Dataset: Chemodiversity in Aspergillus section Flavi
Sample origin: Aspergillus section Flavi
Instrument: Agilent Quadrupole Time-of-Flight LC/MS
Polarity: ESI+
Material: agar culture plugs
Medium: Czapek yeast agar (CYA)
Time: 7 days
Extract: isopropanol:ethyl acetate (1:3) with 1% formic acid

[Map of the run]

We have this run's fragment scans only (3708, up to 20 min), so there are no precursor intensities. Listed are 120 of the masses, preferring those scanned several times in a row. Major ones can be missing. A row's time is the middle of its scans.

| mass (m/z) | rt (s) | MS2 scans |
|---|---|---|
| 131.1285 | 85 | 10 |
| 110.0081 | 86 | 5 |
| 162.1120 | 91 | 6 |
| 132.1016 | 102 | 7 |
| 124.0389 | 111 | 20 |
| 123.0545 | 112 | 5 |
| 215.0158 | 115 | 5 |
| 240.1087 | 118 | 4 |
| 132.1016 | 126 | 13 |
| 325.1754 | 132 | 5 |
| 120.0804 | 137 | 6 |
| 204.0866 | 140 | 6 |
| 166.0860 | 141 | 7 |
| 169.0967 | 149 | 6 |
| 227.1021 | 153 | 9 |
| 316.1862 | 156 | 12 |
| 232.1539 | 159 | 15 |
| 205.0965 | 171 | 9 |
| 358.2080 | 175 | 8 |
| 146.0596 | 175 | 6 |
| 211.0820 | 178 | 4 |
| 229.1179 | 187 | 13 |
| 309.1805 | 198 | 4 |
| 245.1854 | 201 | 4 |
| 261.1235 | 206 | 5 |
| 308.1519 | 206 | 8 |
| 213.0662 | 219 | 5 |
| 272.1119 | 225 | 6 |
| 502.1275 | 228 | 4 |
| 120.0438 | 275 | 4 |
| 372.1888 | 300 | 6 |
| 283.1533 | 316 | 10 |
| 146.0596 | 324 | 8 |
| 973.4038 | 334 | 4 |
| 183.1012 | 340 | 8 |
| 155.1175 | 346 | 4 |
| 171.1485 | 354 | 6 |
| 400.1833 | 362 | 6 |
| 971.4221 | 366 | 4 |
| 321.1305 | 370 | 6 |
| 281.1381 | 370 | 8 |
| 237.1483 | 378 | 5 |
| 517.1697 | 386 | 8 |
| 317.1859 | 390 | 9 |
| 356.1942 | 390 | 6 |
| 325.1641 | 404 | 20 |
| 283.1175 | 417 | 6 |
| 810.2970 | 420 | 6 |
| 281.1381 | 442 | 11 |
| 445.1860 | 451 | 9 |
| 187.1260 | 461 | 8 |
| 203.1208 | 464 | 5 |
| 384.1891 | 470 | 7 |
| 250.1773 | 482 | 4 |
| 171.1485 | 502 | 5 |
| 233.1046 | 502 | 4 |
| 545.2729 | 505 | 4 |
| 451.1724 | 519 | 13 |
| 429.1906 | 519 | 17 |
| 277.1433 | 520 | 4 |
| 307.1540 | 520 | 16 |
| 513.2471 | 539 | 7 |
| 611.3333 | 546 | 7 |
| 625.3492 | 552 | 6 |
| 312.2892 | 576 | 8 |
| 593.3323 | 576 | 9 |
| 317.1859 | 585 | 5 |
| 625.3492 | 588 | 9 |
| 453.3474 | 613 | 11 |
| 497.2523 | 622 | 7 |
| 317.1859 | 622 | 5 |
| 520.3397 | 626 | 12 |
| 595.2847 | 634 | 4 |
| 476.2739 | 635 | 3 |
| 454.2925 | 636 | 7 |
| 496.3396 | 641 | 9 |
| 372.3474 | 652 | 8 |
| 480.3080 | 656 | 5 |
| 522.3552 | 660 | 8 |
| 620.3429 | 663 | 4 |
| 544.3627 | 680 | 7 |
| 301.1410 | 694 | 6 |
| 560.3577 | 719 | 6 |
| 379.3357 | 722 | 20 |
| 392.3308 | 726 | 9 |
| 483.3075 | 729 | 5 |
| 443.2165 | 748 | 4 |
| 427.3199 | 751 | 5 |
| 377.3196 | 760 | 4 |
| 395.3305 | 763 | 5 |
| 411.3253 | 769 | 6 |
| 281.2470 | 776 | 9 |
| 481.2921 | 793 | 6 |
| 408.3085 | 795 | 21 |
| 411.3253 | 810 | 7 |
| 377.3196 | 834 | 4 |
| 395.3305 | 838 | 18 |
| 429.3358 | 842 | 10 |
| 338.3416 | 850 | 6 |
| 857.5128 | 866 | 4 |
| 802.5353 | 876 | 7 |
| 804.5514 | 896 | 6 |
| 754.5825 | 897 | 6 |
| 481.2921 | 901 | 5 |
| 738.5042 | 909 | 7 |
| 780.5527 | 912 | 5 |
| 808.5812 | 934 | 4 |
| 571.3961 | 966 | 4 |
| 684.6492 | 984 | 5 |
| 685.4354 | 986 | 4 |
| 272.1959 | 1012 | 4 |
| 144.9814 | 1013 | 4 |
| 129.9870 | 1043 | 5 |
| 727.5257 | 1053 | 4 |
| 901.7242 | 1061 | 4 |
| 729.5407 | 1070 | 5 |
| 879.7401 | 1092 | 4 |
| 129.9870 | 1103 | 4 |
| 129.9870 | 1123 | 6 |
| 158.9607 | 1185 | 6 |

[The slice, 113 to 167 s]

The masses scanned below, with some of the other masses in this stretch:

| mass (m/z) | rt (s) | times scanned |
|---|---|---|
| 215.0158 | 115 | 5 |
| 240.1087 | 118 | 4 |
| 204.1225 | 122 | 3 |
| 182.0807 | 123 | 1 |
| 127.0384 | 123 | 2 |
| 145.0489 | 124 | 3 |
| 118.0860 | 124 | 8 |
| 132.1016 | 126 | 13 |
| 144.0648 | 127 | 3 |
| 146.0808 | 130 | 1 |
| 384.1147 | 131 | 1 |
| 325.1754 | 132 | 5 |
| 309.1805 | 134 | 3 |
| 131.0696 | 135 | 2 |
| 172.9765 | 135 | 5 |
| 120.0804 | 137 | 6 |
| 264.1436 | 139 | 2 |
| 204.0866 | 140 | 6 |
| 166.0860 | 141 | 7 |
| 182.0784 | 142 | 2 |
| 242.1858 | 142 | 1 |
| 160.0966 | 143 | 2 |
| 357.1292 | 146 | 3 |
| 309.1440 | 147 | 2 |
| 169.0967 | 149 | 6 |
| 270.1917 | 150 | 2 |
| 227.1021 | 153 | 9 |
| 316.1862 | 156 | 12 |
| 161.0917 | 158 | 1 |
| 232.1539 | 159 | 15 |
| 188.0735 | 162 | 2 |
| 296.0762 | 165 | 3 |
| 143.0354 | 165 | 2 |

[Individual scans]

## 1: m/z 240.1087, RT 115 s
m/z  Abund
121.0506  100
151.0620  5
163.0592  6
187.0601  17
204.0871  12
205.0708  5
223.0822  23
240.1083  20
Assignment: C9H14N5O3+; most likely C9H13N5O3 as [M+H]+. No structure assigned.
Annotated peaks:
- 121.0506 C5H5N4+ (loss of C4H9NO3)
- 151.0620 C6H7N4O+ (loss of C3H7NO2)
- 187.0601 C9H7N4O+ (loss of 2 H2O + NH3)
- 204.0871 C9H10N5O+ (loss of 2 H2O)
- 205.0708 C9H9N4O2+ (loss of H2O + NH3)
- 223.0822 C9H11N4O3+ (loss of NH3)
- 240.1083 C9H14N5O3+ precursor

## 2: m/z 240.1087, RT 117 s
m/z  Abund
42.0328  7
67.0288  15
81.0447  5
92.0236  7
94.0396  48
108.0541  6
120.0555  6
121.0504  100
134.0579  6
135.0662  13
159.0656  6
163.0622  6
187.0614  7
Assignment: C9H14N5O3+; most likely C9H13N5O3 as [M+H]+. No structure assigned.
Annotated peaks:
- 42.0328 C2H4N+ (loss of C7H10N4O3)
- 67.0288 C3H3N2+ (loss of C6H11N3O3)
- 81.0447 C4H5N2+ (loss of C5H9N3O3)
- 92.0236 C4H2N3+ (loss of C5H12N2O3)
- 94.0396 C4H4N3+ (loss of C5H10N2O3)
- 120.0555 C6H6N3+ (loss of C3H8N2O3)
- 121.0504 C5H5N4+ (loss of C4H9NO3)
- 135.0662 C6H7N4+ (loss of C3H7NO3)
- 159.0656 C8H7N4+
- 187.0614 C9H7N4O+ (loss of 2 H2O + NH3)

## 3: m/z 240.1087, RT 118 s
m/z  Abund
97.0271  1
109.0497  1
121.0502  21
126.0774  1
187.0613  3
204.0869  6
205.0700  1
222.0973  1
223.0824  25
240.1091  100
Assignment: C9H14N5O3+; most likely C9H13N5O3 as [M+H]+. No structure assigned. Likely class: Imidazopyrimidines.
Annotated peaks:
- 109.0497 C4H5N4+ (loss of C5H9NO3)
- 121.0502 C5H5N4+ (loss of C4H9NO3)
- 187.0613 C9H7N4O+ (loss of 2 H2O + NH3)
- 204.0869 C9H10N5O+ (loss of 2 H2O)
- 222.0973 C9H12N5O2+ (loss of H2O)
- 223.0824 C9H11N4O3+ (loss of NH3)
- 240.1091 C9H14N5O3+ precursor

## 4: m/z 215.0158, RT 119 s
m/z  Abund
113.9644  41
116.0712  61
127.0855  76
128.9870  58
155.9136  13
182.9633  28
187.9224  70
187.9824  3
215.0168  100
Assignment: Reads as inorganic or metal-containing ion.

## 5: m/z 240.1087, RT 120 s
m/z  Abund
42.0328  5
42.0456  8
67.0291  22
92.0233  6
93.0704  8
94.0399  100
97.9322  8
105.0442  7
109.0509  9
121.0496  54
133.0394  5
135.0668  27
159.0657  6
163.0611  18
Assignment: C9H14N5O3+; most likely C9H13N5O3 as [M+H]+. No structure assigned.
Annotated peaks:
- 42.0328 C2H4N+ (loss of C7H10N4O3)
- 67.0291 C3H3N2+ (loss of C6H11N3O3)
- 92.0233 C4H2N3+ (loss of C5H12N2O3)
- 94.0399 C4H4N3+ (loss of C5H10N2O3)
- 105.0442 C6H5N2+ (loss of C3H9N3O3)
- 109.0509 C4H5N4+ (loss of C5H9NO3)
- 121.0496 C5H5N4+ (loss of C4H9NO3)
- 133.0394 C7H5N2O+ (loss of C2H9N3O2)
- 135.0668 C6H7N4+ (loss of C3H7NO3)
- 159.0657 C8H7N4+
- 163.0611 C7H7N4O+ (loss of C2H7NO2)

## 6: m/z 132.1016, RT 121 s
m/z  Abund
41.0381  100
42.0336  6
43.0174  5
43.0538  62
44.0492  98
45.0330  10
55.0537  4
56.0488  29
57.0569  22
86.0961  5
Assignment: C6H14NO2+; most likely C6H13NO2 as [M+H]+. No structure assigned. Likely class: Carboxylic acids and derivatives.
Ranked candidates for C6H13NO2 [M+H]+:
- Leucine, CC(C)CC(N)C(=O)O (40%)
- Isoleucine, CCC(C)C(N)C(=O)O (20%)
- not listed (40%)
Annotated peaks:
- 41.0381 C3H5+ (loss of C3H9NO2)
- 42.0336 C2H4N+ (loss of C4H10O2)
- 43.0174 C2H3O+ (loss of C4H11NO)
- 43.0538 C3H7+ (loss of C3H7NO2)
- 44.0492 C2H6N+ (loss of C4H8O2)
- 45.0330 C2H5O+ (loss of C4H9NO)
- 55.0537 C4H7+ (loss of C2H7NO2)
- 56.0488 C3H6N+ (loss of C3H8O2)
- 86.0961 C5H12N+ (loss of CH2O2)

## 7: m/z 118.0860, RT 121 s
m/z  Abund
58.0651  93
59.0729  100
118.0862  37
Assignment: The ion is C5H12NO2+. Likely class: Carboxylic acids and derivatives.
Annotated peaks:
- 58.0651 C3H8N+ (loss of C2H4O2)
- 118.0862 C5H12NO2+ precursor

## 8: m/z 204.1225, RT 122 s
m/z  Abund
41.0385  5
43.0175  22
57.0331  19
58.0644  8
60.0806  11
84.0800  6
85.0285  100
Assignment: C9H17NO4, seen as [M+H]+. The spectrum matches Acetylcarnitine, CC(=O)OC(CC(=O)[O-])C[N+](C)(C)C (MSI level 2). Belongs to Lipids and lipid-like molecules / Fatty Acyls.
Annotated peaks:
- 41.0385 C3H5+ (loss of C6H13NO4)
- 43.0175 C2H3O+ (loss of C7H15NO3)
- 57.0331 C3H5O+ (loss of C6H13NO3)
- 58.0644 C3H8N+ dimethyliminium
- 60.0806 C3H10N+ protonated trimethylamine
- 84.0800 C5H10N+ (loss of C4H8O4)
- 85.0285 C4H5O2+ acylcarnitine marker

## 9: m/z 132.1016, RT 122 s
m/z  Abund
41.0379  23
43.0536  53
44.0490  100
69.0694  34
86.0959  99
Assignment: Tentatively Isoleucine, CCC(C)C(N)C(=O)O or a related isomer (C6H13NO2, [M+H]+). Likely class: Carboxylic acids and derivatives.
Annotated peaks:
- 41.0379 C3H5+ (loss of C3H9NO2)
- 43.0536 C3H7+ (loss of C3H7NO2)
- 44.0490 C2H6N+ (loss of C4H8O2)
- 69.0694 C5H9+ (loss of CH5NO2)
- 86.0959 C5H12N+ (loss of CH2O2)

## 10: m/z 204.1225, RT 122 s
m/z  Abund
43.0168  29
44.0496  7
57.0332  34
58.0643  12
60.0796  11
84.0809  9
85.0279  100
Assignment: C9H17NO4, seen as [M+H]+. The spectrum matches Acetylcarnitine, CC(=O)OC(CC(=O)[O-])C[N+](C)(C)C (MSI level 2).
Annotated peaks:
- 43.0168 C2H3O+ (loss of C7H15NO3)
- 44.0496 C2H6N+ (loss of C7H12O4)
- 57.0332 C3H5O+ (loss of C6H13NO3)
- 58.0643 C3H8N+ dimethyliminium
- 84.0809 C5H10N+ (loss of C4H8O4)
- 85.0279 C4H5O2+ acylcarnitine marker

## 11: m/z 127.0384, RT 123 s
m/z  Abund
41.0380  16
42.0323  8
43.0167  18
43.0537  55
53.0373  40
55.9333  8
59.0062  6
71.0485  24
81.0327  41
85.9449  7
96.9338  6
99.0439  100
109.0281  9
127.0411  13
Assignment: The ion is C6H7O3+. Another ion of the same compound would help confirm this.
Annotated peaks:
- 41.0380 C3H5+ (loss of C3H2O3)
- 43.0537 C3H7+ (loss of C3O3)
- 71.0485 C4H7O+ (loss of C2O2)
- 81.0327 C5H5O+ (loss of CH2O2)
- 99.0439 C5H7O2+ (loss of CO)
- 109.0281 C6H5O2+ (loss of H2O)

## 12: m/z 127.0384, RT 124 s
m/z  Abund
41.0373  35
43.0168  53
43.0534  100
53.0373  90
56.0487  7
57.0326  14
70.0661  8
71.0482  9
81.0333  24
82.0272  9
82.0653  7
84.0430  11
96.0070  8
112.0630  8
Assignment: The ion is C6H7O3+. Another ion of the same compound would help confirm this.
Annotated peaks:
- 43.0168 C2H3O+ (loss of C4H4O2)
- 43.0534 C3H7+ (loss of C3O3)
- 57.0326 C3H5O+ (loss of C3H2O2)
- 71.0482 C4H7O+ (loss of C2O2)
- 81.0333 C5H5O+ (loss of CH2O2)

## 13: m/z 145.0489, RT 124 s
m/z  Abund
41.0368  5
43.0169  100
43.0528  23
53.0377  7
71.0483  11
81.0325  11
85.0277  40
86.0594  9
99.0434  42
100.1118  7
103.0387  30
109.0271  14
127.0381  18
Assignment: The ion is C6H9O4+.
Annotated peaks:
- 43.0169 C2H3O+ (loss of C4H6O3)
- 53.0377 C4H5+ (loss of C2H4O4)
- 71.0483 C4H7O+ (loss of C2H2O3)
- 81.0325 C5H5O+ (loss of CH2O2 + H2O)
- 85.0277 C4H5O2+ (loss of C2H4O2)
- 99.0434 C5H7O2+ (loss of CH2O2)
- 103.0387 C4H7O3+ (loss of C2H2O)
- 127.0381 C6H7O3+ (loss of H2O)

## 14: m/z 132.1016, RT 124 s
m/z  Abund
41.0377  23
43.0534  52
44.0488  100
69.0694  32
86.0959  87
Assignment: Tentatively Isoleucine, CCC(C)C(N)C(=O)O or a related isomer (C6H13NO2, [M+H]+).
Annotated peaks:
- 41.0377 C3H5+ (loss of C3H9NO2)
- 43.0534 C3H7+ (loss of C3H7NO2)
- 44.0488 C2H6N+ (loss of C4H8O2)
- 69.0694 C5H9+ (loss of CH5NO2)
- 86.0959 C5H12N+ (loss of CH2O2)

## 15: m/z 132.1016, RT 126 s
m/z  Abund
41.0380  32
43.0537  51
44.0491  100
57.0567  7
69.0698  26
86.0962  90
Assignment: Tentatively Isoleucine, CCC(C)C(N)C(=O)O or a related isomer (C6H13NO2, [M+H]+).
Annotated peaks:
- 41.0380 C3H5+ (loss of C3H9NO2)
- 43.0537 C3H7+ (loss of C3H7NO2)
- 44.0491 C2H6N+ (loss of C4H8O2)
- 69.0698 C5H9+ (loss of CH5NO2)
- 86.0962 C5H12N+ (loss of CH2O2)

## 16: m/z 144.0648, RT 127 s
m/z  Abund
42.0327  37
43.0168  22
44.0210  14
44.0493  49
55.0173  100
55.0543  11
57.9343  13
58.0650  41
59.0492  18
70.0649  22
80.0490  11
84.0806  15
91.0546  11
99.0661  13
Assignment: C6H10NO3+; most likely C6H9NO3 as [M+H]+. No structure assigned.
Annotated peaks:
- 42.0327 C2H4N+ (loss of C4H6O3)
- 43.0168 C2H3O+ (loss of C4H7NO2)
- 44.0493 C2H6N+ (loss of C4H4O3)
- 55.0173 C3H3O+ (loss of C3H7NO2)
- 55.0543 C4H7+ (loss of C2H3NO3)
- 58.0650 C3H8N+ (loss of C3H2O3)
- 59.0492 C3H7O+ (loss of C3H3NO2)
- 70.0649 C4H8N+ (loss of C2H2O3)
- 80.0490 C5H6N+ (loss of CH2O2 + H2O)

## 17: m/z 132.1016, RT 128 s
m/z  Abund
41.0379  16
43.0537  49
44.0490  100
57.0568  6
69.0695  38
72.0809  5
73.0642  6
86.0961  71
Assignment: Tentatively Isoleucine, CCC(C)C(N)C(=O)O or a related isomer (C6H13NO2, [M+H]+).
Annotated peaks:
- 41.0379 C3H5+ (loss of C3H9NO2)
- 43.0537 C3H7+ (loss of C3H7NO2)
- 44.0490 C2H6N+ (loss of C4H8O2)
- 69.0695 C5H9+ (loss of CH5NO2)
- 72.0809 C4H10N+ (loss of C2H4O2)
- 73.0642 C4H9O+ (loss of C2H5NO)
- 86.0961 C5H12N+ (loss of CH2O2)

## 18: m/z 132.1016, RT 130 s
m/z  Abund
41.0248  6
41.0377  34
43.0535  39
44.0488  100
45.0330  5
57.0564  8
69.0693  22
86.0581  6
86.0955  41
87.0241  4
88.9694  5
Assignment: Tentatively Isoleucine, CCC(C)C(N)C(=O)O or a related isomer (C6H13NO2, [M+H]+). Likely class: Carboxylic acids and derivatives.
Annotated peaks:
- 41.0377 C3H5+ (loss of C3H9NO2)
- 43.0535 C3H7+ (loss of C3H7NO2)
- 44.0488 C2H6N+ (loss of C4H8O2)
- 45.0330 C2H5O+ (loss of C4H9NO)
- 69.0693 C5H9+ (loss of CH5NO2)
- 86.0955 C5H12N+ (loss of CH2O2)

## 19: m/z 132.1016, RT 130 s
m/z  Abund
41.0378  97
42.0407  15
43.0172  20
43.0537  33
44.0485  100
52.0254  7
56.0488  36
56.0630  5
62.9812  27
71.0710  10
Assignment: Tentatively Leucine, CC(C)CC(N)C(=O)O or a related isomer (C6H13NO2, [M+H]+). Likely class: Carboxylic acids and derivatives.
Annotated peaks:
- 41.0378 C3H5+ (loss of C3H9NO2)
- 43.0172 C2H3O+ (loss of C4H11NO)
- 43.0537 C3H7+ (loss of C3H7NO2)
- 44.0485 C2H6N+ (loss of C4H8O2)
- 56.0488 C3H6N+ (loss of C3H8O2)

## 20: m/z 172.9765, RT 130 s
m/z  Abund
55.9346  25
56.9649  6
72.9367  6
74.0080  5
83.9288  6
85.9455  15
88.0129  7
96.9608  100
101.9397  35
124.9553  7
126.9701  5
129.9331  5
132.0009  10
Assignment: Reads as inorganic or metal-containing ion.

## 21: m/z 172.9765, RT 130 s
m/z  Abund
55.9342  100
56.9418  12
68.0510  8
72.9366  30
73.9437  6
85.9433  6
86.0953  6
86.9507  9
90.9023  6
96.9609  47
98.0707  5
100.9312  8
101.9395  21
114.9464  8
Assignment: Reads as inorganic or metal-containing ion.

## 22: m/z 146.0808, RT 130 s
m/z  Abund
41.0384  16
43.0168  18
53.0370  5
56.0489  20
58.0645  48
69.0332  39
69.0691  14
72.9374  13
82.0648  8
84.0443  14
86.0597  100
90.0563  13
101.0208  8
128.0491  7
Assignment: C6H12NO3+; most likely C6H11NO3 as [M+H]+. No structure assigned.
Ranked candidates for C6H11NO3 [M+H]+:
- 4-acetamidobutanoate, CC(=O)NCCCC(=O)O (27%)
- not listed (73%)
Annotated peaks:
- 41.0384 C3H5+ (loss of C3H7NO3)
- 43.0168 C2H3O+ (loss of C4H9NO2)
- 56.0489 C3H6N+ (loss of C3H6O3)
- 58.0645 C3H8N+ (loss of C3H4O3)
- 69.0332 C4H5O+ (loss of C2H7NO2)
- 69.0691 C5H9+ (loss of CH3NO3)
- 82.0648 C5H8N+ (loss of CH2O2 + H2O)
- 84.0443 C4H6NO+ (loss of C2H6O2)
- 86.0597 C4H8NO+ (loss of C2H4O2)

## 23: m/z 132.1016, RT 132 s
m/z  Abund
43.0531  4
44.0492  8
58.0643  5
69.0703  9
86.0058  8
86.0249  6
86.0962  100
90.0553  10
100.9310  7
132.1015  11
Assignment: Tentatively Leucine, CC(C)CC(N)C(=O)O or a related isomer (C6H13NO2, [M+H]+). Likely class: Carboxylic acids and derivatives.
Annotated peaks:
- 44.0492 C2H6N+ (loss of C4H8O2)
- 58.0643 C3H8N+ (loss of C3H6O2)
- 69.0703 C5H9+ (loss of CH5NO2)
- 86.0962 C5H12N+ (loss of CH2O2)
- 90.0553 C3H8NO2+ (loss of C3H6)
- 132.1015 C6H14NO2+ precursor

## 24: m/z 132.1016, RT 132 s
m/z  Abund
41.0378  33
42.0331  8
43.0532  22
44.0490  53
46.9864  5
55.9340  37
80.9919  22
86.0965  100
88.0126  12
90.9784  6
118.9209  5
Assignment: Tentatively Isoleucine, CCC(C)C(N)C(=O)O or a related isomer (C6H13NO2, [M+H]+).
Annotated peaks:
- 41.0378 C3H5+ (loss of C3H9NO2)
- 42.0331 C2H4N+ (loss of C4H10O2)
- 43.0532 C3H7+ (loss of C3H7NO2)
- 44.0490 C2H6N+ (loss of C4H8O2)
- 86.0965 C5H12N+ (loss of CH2O2)

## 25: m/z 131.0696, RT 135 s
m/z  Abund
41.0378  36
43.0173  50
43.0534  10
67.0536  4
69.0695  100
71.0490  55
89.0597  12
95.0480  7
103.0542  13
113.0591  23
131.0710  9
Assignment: Neutral formula C6H10O3 ([M+H]+); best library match Mevalolactone, SMILES CC1(O)CCOC(=O)C1.
Annotated peaks:
- 41.0378 C3H5+ (loss of C3H6O3)
- 43.0173 C2H3O+ (loss of C4H8O2)
- 43.0534 C3H7+ (loss of C3H4O3)
- 67.0536 C5H7+ (loss of CH2O2 + H2O)
- 69.0695 C5H9+ (loss of CH2O3)
- 71.0490 C4H7O+ (loss of C2H4O2)
- 89.0597 C4H9O2+ (loss of C2H2O)
- 95.0480 C6H7O+ (loss of 2 H2O)
- 113.0591 C6H9O2+ (loss of H2O)
- 131.0710 C6H11O3+ precursor

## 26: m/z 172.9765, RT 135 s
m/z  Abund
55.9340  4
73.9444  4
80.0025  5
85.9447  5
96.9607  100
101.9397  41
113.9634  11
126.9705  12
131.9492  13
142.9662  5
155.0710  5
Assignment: Reads as inorganic or metal-containing ion.

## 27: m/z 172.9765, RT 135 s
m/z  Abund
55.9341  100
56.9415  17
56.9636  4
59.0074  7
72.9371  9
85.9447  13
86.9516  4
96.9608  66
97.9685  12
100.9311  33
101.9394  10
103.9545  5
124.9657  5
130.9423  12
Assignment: Reads as inorganic or metal-containing ion.

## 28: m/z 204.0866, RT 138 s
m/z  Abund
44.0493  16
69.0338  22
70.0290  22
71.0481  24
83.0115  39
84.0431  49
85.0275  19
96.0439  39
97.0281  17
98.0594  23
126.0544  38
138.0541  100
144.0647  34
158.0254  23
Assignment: The ion is C8H14NO5+.
Ranked candidates:
- N-acetylglucosamine, CC(=O)NC1C(O)OC(CO)C(O)C1O as [M+H-H2O]+ (26%)
- N-Acetyl-D-Mannosamine, CC(=O)NC(C=O)C(O)C(O)C(O)CO as [M+H-H2O]+ (8%)
- CC(=O)NC1C(O)C(O)OC(CO)C1O as [M+H-H2O]+ (4%)
- CC1=NC2C(O1)OC(CO)C(O)C2O as [M+H]+ (3%)
- not listed (59%)
Annotated peaks:
- 44.0493 C2H6N+ (loss of C6H8O5)
- 69.0338 C4H5O+ (loss of C4H9NO4)
- 70.0290 C3H4NO+ (loss of C5H10O4)
- 71.0481 C4H7O+ (loss of C4H7NO4)
- 85.0275 C4H5O2+ (loss of C4H9NO3)
- 96.0439 C5H6NO+ (loss of C3H8O4)
- 97.0281 C5H5O2+ (loss of C3H9NO3)
- 98.0594 C5H8NO+ (loss of C3H6O4)
- 126.0544 C6H8NO2+ (loss of C2H6O3)
- 138.0541 C7H8NO2+
- 144.0647 C6H10NO3+ (loss of C2H4O2)

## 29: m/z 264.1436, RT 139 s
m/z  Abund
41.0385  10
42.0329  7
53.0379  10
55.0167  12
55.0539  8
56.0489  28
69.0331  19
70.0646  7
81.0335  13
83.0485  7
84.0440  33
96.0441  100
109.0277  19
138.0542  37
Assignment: C11H22NO6+; most likely C11H21NO6 as [M+H]+. No structure assigned. Likely class: Organooxygen compounds.
Ranked candidates for C11H21NO6 [M+H]+:
- CC(=O)NC1C(OC(C)C)OC(CO)C(O)C1O (11%)
- CCCOC1OC(CO)C(O)C(O)C1NC(C)=O (7%)
- CC(=O)NC1C(O)OC(CO)C(O)C1OC(C)C (4%)
- not listed (78%)
Annotated peaks:
- 41.0385 C3H5+
- 42.0329 C2H4N+
- 53.0379 C4H5+
- 55.0539 C4H7+
- 56.0489 C3H6N+
- 69.0331 C4H5O+ (loss of C7H17NO5)
- 70.0646 C4H8N+ (loss of C7H14O6)
- 81.0335 C5H5O+
- 83.0485 C5H7O+ (loss of C6H15NO5)
- 84.0440 C4H6NO+ (loss of C7H16O5)
- 96.0441 C5H6NO+
- 109.0277 C6H5O2+
- 138.0542 C7H8NO2+

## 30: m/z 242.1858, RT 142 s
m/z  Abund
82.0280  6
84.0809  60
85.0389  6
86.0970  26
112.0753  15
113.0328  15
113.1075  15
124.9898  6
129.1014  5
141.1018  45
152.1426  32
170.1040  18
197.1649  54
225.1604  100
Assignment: C12H24N3O2+; most likely C12H23N3O2 as [M+H]+. No structure assigned.
Ranked candidates for C12H23N3O2 [M+H]+:
- 3-(4-aminobutyl)-6-(2-methylpropyl)piperazine-2,5-dione, CC(C)CC1NC(=O)C(CCCCN)NC1=O (40%)
- 3-(4-aminobutyl)-6-[(2S)-butan-2-yl]piperazine-2,5-dione, CCC(C)C1NC(=O)C(CCCCN)NC1=O (in silico) (10%)
- not listed (50%)
Annotated peaks:
- 82.0280 C4H4NO+ (loss of C8H20N2O)
- 84.0809 C5H10N+ (loss of C7H14N2O2)
- 85.0389 C3H5N2O+ (loss of C9H19NO)
- 86.0970 C5H12N+ (loss of C7H12N2O2)
- 112.0753 C6H10NO+ (loss of C6H14N2O)
- 113.1075 C6H13N2+ (loss of C6H11NO2)
- 129.1014 C6H13N2O+ (loss of C6H11NO)
- 141.1018 C7H13N2O+ (loss of C5H11NO)
- 152.1426 C10H18N+ (loss of C2H6N2O2)
- 197.1649 C11H21N2O+ (loss of CH3NO)
- 225.1604 C12H21N2O2+ (loss of NH3)

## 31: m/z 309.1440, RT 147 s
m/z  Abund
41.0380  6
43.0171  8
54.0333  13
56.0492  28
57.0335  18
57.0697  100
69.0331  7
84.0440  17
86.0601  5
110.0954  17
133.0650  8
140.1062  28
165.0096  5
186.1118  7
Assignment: Tentative composition C15H21N2O5+.
Annotated peaks:
- 41.0380 C3H5+
- 43.0171 C2H3O+
- 54.0333 C3H4N+
- 56.0492 C3H6N+
- 57.0335 C3H5O+
- 57.0697 C4H9+
- 69.0331 C4H5O+
- 84.0440 C4H6NO+
- 86.0601 C4H8NO+
- 110.0954 C7H12N+ (loss of C8H9NO5)
- 133.0650 C9H9O+ (loss of C6H12N2O4)
- 140.1062 C8H14NO+ (loss of C7H7NO4)
- 186.1118 C9H16NO3+ (loss of C6H5NO2)

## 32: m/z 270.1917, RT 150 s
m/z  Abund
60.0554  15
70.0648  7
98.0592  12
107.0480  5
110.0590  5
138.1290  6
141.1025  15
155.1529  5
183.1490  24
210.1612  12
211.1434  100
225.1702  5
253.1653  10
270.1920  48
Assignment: C12H24N5O2+; most likely C12H23N5O2 as [M+H]+. No structure assigned.
Ranked candidates for C12H23N5O2 [M+H]+:
- cyclo(L-Leu-Arg), CC(C)CC1NC(=O)C(CCCNC(=N)N)NC1=O (39%)
- CCC(C)C1NC(=O)C(CCCNC(=N)N)NC1=O (in silico) (4%)
- not listed (57%)
Annotated peaks:
- 70.0648 C4H8N+
- 98.0592 C5H8NO+ (loss of C7H16N4O)
- 110.0590 C6H8NO+ (loss of C6H16N4O)
- 141.1025 C7H13N2O+ (loss of C5H11N3O)
- 155.1529 C9H19N2+ (loss of C3H5N3O2)
- 183.1490 C10H19N2O+ (loss of C2H5N3O)
- 211.1434 C11H19N2O2+ (loss of CH5N3)
- 225.1702 C11H21N4O+ (loss of CH3NO)
- 253.1653 C12H21N4O2+ (loss of NH3)
- 270.1920 C12H24N5O2+ precursor

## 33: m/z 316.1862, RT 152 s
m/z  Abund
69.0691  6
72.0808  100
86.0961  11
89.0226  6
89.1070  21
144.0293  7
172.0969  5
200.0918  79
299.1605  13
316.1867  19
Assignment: The ion is C14H26N3O5+. Likely class: Carboxylic acids and derivatives.
Annotated peaks:
- 69.0691 C5H9+
- 72.0808 C4H10N+
- 86.0961 C5H12N+
- 89.0226 C3H5O3+
- 89.1070 C4H13N2+
- 144.0293 C5H6NO4+ (loss of C9H20N2O)
- 172.0969 C8H14NO3+ (loss of C6H12N2O2)
- 200.0918 C9H14NO4+ (loss of C5H12N2O)
- 299.1605 C14H23N2O5+ (loss of NH3)
- 316.1867 C14H26N3O5+ precursor

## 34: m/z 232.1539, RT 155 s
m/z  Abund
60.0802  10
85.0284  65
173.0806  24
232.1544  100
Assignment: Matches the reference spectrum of CAR 4:0: C11H22NO4, ion [M]+. Belongs to acylcarnitine.
Annotated peaks:
- 60.0802 C3H10N+ (loss of C8H12O4)
- 85.0284 C4H5O2+ (loss of C7H17NO2)
- 173.0806 C8H13O4+ (loss of C3H9N)
- 232.1544 C11H22NO4+ precursor

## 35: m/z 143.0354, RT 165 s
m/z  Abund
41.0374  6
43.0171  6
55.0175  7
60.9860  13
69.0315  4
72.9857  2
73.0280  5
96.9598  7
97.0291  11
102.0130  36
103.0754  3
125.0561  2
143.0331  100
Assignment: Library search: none. Formula: undetermined. Precursor loses CH2O2 to 97.0291. Low-mass fragments fit 73.0280 C3H5O2+, 55.0175 C3H3O+.

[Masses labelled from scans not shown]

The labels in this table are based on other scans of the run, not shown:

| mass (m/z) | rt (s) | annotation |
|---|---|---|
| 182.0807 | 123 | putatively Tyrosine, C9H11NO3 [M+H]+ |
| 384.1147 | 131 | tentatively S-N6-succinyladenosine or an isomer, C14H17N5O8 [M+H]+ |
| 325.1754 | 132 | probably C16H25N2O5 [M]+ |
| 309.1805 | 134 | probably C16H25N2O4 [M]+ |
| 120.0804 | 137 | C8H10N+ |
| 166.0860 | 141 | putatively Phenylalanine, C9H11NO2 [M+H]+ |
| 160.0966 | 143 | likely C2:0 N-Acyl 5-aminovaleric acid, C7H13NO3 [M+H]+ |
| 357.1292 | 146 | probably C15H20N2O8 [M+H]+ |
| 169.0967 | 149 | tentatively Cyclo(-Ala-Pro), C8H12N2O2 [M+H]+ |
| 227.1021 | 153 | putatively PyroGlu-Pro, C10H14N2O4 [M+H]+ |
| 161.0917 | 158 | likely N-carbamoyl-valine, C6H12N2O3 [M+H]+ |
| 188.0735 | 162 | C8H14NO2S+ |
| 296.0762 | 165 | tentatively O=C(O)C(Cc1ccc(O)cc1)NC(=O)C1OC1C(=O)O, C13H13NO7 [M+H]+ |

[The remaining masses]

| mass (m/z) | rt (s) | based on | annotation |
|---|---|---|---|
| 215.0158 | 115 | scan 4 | probably an inorganic or metal-containing ion |
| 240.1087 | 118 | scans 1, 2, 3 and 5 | probably C9H13N5O3 [M+H]+ |
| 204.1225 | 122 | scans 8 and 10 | putatively Acetylcarnitine, C9H17NO4 [M+H]+ |
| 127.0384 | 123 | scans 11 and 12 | probably C6H7O3+ |
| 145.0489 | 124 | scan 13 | C6H9O4+ |
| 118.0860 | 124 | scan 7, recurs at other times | C5H12NO2+ (perhaps background, or a peak's tail) |
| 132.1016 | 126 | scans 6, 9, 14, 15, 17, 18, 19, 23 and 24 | tentatively Isoleucine or an isomer, C6H13NO2 [M+H]+ |
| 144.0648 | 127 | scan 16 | probably C6H9NO3 [M+H]+ |
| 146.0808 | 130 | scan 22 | probably C6H11NO3 [M+H]+ |
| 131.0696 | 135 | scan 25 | putatively Mevalolactone, C6H10O3 [M+H]+ |
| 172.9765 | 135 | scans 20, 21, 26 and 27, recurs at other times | probably an inorganic or metal-containing ion (perhaps background, or a peak's tail) |
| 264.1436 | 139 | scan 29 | probably C11H21NO6 [M+H]+ |
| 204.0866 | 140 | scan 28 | C8H14NO5+ |
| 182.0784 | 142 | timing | probably [M+Na]+ of the molecule that gives 160.0966 (likely C2:0 N-Acyl 5-aminovaleric acid) |
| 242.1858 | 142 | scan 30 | probably C12H23N3O2 [M+H]+ |
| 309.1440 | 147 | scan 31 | tentatively C15H21N2O5+ |
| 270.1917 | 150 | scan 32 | probably C12H23N5O2 [M+H]+ |
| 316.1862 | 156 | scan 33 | C14H26N3O5+ |
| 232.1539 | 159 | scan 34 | putatively CAR 4:0, C11H22NO4 [M]+ |
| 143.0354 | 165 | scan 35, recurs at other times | unknown (perhaps background, or a peak's tail) |

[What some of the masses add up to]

- At 143 s, 2 masses probably come from one molecule, likely C2:0 N-Acyl 5-aminovaleric acid (C7H13NO3): 160.0966 [M+H]+ and 182.0784 [M+Na]+.